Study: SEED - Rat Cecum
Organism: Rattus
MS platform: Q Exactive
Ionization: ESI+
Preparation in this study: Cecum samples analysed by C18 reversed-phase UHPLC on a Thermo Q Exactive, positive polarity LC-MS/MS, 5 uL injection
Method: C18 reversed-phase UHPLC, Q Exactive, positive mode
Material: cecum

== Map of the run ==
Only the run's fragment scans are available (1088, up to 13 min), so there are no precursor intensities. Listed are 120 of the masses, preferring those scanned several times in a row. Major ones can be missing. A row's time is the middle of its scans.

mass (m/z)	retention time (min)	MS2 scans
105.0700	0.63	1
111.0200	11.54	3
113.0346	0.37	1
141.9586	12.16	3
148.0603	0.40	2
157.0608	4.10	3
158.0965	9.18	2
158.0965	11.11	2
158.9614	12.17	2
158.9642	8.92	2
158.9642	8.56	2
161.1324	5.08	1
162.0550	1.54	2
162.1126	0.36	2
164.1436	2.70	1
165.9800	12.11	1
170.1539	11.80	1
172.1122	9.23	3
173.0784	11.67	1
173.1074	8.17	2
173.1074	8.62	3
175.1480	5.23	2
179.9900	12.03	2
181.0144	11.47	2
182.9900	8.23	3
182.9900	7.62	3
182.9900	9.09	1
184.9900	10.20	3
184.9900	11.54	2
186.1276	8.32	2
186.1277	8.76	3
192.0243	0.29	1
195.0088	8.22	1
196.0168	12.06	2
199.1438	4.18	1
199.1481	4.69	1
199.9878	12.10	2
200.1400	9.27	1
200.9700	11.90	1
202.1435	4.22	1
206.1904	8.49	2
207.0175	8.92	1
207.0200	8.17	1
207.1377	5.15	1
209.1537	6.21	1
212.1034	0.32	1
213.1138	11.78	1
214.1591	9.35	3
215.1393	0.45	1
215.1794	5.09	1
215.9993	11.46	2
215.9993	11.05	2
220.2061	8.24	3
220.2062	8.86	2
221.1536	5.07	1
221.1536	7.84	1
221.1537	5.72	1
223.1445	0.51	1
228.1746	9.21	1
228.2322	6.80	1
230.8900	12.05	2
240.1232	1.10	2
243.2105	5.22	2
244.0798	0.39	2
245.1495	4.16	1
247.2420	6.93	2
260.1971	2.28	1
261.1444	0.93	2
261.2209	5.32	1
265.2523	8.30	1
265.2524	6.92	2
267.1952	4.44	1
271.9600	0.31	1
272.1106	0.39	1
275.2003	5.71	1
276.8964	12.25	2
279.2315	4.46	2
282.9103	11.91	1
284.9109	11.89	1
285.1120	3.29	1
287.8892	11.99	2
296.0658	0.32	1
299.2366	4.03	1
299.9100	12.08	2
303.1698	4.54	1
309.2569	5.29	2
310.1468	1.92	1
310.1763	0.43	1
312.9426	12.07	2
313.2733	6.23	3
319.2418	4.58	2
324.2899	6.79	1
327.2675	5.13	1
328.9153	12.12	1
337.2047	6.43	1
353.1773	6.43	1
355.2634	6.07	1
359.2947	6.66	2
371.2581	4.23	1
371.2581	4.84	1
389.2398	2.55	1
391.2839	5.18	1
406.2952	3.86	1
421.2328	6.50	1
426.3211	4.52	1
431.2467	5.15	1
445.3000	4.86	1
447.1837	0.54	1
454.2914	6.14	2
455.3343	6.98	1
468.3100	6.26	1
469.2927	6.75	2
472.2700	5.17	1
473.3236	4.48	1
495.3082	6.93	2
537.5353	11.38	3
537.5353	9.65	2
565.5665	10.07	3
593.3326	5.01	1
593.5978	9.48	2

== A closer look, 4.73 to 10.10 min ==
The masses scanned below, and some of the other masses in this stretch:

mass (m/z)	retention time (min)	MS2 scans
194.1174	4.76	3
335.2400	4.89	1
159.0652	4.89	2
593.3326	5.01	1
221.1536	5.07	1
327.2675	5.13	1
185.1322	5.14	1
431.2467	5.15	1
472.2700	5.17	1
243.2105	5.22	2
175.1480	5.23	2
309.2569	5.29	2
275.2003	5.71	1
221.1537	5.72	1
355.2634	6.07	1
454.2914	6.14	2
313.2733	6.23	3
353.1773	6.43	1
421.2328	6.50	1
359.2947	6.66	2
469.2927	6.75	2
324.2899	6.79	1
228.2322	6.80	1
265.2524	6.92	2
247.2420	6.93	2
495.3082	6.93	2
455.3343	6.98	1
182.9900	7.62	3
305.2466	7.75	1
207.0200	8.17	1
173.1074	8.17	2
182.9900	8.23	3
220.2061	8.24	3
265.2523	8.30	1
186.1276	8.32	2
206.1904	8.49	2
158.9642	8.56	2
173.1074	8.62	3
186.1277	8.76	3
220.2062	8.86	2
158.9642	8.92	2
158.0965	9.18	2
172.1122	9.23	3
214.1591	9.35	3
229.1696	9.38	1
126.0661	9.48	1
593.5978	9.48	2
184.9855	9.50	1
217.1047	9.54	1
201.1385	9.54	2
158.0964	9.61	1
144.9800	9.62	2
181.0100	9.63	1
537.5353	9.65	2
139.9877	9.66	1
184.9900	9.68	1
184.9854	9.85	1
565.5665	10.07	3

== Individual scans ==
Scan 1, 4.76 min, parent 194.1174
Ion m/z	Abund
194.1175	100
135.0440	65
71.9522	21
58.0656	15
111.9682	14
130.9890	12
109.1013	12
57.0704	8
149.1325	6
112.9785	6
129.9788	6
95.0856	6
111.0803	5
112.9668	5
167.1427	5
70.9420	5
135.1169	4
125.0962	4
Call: C11H16NO2+; most likely C11H16NO2 as [M]+. No structure assigned.
Possible structures for C11H16NO2 [M]+ (probability): (4-carboxyphenyl)methyl-trimethylazanium, C[N+](C)(C)Cc1ccc(C(=O)O)cc1, p=0.48; (3-carboxyphenyl)methyl-trimethylazanium, C[N+](C)(C)Cc1cccc(C(=O)O)c1, p=0.03; something else, p=0.49
Assigned peaks: 57.0704 = C4H9+; 58.0656 = C3H8N+; 95.0856 = C7H11+ (C4H5NO2 lost); 109.1013 = C8H13+ (C3H3NO2 lost); 111.0803 = C7H11O+ (C4H5NO lost); 125.0962 = C8H13O+ (C3H3NO lost); 135.0440 = C8H7O2+ (C3H9N lost); 135.1169 = C10H15+ (CHNO2 lost); 194.1175 = C11H16NO2+ precursor

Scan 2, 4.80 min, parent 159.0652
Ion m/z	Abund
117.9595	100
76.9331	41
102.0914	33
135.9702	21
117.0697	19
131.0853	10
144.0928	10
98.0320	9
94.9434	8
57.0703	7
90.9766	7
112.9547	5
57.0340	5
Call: Reads as inorganic or metal-containing ion. This scan alone may not settle the call.

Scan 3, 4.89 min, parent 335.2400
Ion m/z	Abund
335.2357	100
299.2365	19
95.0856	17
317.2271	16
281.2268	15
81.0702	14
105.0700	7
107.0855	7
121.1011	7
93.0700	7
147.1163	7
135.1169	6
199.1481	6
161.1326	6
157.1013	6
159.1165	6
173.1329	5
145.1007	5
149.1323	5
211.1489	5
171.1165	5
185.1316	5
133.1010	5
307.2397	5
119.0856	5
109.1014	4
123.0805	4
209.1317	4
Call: Low-mass fragments fit 173.1329 C13H17+, 161.1326 C12H17+, 159.1165 C12H15+, 149.1323 C11H17+, 147.1163 C11H15+, 145.1007 C11H13+, 135.1169 C10H15+, 133.1010 C10H13+, 123.0805 C8H11O+, 121.1011 C9H13+, 119.0856 C9H11+, 109.1014 C8H13+, 107.0855 C8H11+, 105.0700 C8H9+, 95.0856 C7H11+, 93.0700 C7H9+, 81.0702 C6H9+. Formula: undetermined. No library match.

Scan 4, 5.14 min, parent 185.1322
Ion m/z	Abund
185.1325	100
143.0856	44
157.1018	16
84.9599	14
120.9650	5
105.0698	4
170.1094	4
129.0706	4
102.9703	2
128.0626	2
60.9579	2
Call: The ion is C14H17+.
Assigned peaks: 105.0698 = C8H9+ (C6H8 lost); 129.0706 = C10H9+ (C4H8 lost); 143.0856 = C11H11+ (C3H6 lost); 157.1018 = C12H13+ (C2H4 lost); 185.1325 = C14H17+ precursor

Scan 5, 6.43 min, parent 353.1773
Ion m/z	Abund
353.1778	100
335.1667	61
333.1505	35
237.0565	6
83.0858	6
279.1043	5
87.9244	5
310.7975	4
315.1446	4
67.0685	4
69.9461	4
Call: Best ion formula, uncertain: C20H22FN4O+.
Assigned peaks: 83.0858 = C6H11+; 237.0565 = C13H6FN4+; 279.1043 = C16H12FN4+ (C4H10O lost); 335.1667 = C20H20FN4+ (H2O lost); 353.1778 = C20H22FN4O+ precursor

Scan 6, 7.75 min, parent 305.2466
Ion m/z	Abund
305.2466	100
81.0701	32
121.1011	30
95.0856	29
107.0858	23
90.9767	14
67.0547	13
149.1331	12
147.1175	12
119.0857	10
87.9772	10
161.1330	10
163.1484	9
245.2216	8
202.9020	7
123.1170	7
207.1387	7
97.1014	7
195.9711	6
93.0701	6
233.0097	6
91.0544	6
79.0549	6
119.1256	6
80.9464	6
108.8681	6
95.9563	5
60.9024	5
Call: The ion is C20H33O2+.
Assigned peaks: 67.0547 = C5H7+; 79.0549 = C6H7+; 81.0701 = C6H9+; 91.0544 = C7H7+; 93.0701 = C7H9+; 95.0856 = C7H11+; 97.1014 = C7H13+; 107.0858 = C8H11+; 119.0857 = C9H11+; 121.1011 = C9H13+; 123.1170 = C9H15+; 147.1175 = C11H15+; 149.1331 = C11H17+; 161.1330 = C12H17+; 163.1484 = C12H19+; 207.1387 = C13H19O2+ (C7H14 lost); 305.2466 = C20H33O2+ precursor

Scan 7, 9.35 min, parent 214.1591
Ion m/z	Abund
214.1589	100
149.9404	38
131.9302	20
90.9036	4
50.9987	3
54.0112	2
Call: Reads as inorganic or metal-containing ion.

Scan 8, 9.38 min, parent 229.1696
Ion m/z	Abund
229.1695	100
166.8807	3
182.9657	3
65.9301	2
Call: The ion is C15H21N2+. This scan alone may not settle the call.

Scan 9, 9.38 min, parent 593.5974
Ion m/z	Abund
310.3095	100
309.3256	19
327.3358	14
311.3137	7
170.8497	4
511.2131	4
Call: [M+H]+ of C38H76N2O2; probably CCCCCCCCCCCCCCCCCC(=O)NCCNC(=O)CCCCCCCCCCCCCCCCC or a near isomer.
Assigned peaks: 309.3256 = C20H41N2+; 310.3095 = C20H40NO+; 327.3358 = C20H43N2O+

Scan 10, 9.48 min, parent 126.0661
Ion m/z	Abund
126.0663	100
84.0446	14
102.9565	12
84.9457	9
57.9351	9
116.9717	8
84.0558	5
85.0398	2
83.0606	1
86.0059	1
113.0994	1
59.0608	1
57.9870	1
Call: C5H8N3O+; most likely C5H7N3O as [M+H]+. No structure assigned.

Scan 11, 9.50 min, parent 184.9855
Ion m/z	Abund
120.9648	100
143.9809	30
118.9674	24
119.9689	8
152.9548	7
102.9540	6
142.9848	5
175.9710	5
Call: Reads as inorganic or metal-containing ion.

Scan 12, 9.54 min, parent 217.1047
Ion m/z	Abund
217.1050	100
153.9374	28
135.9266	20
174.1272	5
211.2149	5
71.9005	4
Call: Reads as inorganic or metal-containing ion. This scan alone may not settle the call.

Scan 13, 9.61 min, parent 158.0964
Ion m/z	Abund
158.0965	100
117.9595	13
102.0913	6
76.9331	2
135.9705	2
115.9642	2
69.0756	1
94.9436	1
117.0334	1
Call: The ion is C11H12N+. Possibly formed in the source.

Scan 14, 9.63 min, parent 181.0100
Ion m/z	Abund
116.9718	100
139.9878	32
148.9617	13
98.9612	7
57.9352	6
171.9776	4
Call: Reads as inorganic or metal-containing ion.

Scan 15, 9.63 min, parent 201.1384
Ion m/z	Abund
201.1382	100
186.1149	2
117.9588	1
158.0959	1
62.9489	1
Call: The ion is C13H17N2+.
Assigned peaks: 158.0959 = C11H12N+ (C2H5N lost); 186.1149 = C12H14N2+•; 201.1382 = C13H17N2+ precursor

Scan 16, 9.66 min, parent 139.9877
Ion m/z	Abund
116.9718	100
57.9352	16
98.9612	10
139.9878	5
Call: Reads as inorganic or metal-containing ion.

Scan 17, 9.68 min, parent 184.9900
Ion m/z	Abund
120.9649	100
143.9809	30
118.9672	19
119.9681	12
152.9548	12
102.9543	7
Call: Reads as inorganic or metal-containing ion.

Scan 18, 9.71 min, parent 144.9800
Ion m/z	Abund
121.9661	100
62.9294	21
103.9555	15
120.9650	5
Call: Reads as inorganic or metal-containing ion. This scan alone may not settle the call.

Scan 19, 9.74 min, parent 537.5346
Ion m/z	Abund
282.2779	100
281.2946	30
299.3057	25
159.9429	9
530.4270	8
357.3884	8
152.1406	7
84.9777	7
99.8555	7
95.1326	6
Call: The ion is C34H69N2O2+.

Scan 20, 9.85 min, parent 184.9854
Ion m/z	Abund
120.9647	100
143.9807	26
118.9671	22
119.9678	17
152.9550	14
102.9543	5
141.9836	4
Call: Reads as inorganic or metal-containing ion.

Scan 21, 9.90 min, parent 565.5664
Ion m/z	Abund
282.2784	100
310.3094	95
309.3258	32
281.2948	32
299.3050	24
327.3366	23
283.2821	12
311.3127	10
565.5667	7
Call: [M+H]+ of C36H72N2O2; probably N-[2-(hexadecanoylamino)ethyl]octadecanamide, CCCCCCCCCCCCCCCCCC(=O)NCCNC(=O)CCCCCCCCCCCCCCC or a near isomer.
Assigned peaks: 281.2948 = C18H37N2+; 282.2784 = C18H36NO+; 299.3050 = C18H39N2O+; 309.3258 = C20H41N2+; 310.3094 = C20H40NO+; 327.3366 = C20H43N2O+; 565.5667 = C36H73N2O2+ precursor

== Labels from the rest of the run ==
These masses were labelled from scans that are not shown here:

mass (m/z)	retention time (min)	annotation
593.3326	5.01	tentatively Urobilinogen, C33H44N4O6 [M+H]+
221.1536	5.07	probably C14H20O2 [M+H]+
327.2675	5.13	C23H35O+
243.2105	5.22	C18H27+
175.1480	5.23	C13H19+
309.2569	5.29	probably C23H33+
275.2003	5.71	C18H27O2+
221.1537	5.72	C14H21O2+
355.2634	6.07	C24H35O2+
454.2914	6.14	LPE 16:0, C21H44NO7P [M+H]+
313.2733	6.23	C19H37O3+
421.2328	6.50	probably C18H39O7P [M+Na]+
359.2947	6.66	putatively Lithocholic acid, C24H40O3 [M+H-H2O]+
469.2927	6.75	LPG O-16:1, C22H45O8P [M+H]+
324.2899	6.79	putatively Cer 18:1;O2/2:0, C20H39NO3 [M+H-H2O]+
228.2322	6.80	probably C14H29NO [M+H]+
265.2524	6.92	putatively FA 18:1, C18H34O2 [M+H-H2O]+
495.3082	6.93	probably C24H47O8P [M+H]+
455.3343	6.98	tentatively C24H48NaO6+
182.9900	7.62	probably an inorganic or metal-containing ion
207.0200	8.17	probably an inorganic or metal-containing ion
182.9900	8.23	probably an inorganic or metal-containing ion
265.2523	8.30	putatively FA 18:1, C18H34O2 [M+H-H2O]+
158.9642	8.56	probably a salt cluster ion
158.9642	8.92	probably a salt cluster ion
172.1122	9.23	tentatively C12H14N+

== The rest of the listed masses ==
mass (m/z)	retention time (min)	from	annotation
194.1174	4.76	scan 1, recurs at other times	probably C11H16NO2 [M]+ (perhaps background, or a peak's tail)
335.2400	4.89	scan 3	unknown
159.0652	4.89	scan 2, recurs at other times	probably an inorganic or metal-containing ion (perhaps background, or a peak's tail)
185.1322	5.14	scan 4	C14H17+
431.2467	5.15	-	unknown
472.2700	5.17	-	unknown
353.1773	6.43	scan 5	tentatively C20H22FN4O+
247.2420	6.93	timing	probably [M+H-2H2O]+ of the molecule that gives 265.2524 (putatively FA 18:1)
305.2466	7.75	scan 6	C20H33O2+
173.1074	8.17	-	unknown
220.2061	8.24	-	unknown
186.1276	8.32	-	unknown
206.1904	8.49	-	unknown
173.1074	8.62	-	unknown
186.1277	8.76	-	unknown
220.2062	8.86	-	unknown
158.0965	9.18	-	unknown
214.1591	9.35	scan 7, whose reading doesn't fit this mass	unknown
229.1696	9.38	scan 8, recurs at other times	probably C15H21N2+ (perhaps background, or a peak's tail)
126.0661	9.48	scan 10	probably C5H7N3O [M+H]+
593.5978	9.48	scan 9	likely CCCCCCCCCCCCCCCCCC(=O)NCCNC(=O)CCCCCCCCCCCCCCCCC or an isomer, C38H76N2O2 [M+H]+, usually a lab contaminant
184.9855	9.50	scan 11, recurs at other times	probably an inorganic or metal-containing ion (perhaps background, or a peak's tail)
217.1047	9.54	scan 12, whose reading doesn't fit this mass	unknown
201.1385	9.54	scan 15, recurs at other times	C13H17N2+ (perhaps background, or a peak's tail)
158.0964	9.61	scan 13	probably C11H12N+
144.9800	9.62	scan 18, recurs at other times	probably an inorganic or metal-containing ion (perhaps background, or a peak's tail)
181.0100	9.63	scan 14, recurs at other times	probably an inorganic or metal-containing ion (perhaps background, or a peak's tail)
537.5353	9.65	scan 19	probably C34H69N2O2+
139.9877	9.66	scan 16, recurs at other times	probably an inorganic or metal-containing ion (perhaps background, or a peak's tail)
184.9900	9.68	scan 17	probably an inorganic or metal-containing ion
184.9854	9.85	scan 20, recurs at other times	probably an inorganic or metal-containing ion (perhaps background, or a peak's tail)
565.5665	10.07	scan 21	likely N-[2-(hexadecanoylamino)ethyl]octadecanamide or an isomer, C36H72N2O2 [M+H]+, usually a lab contaminant

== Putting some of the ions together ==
- At 6.92 min, 2 masses probably come from one molecule, putatively FA 18:1 (C18H34O2): 265.2524 [M+H-H2O]+ and 247.2420 [M+H-2H2O]+.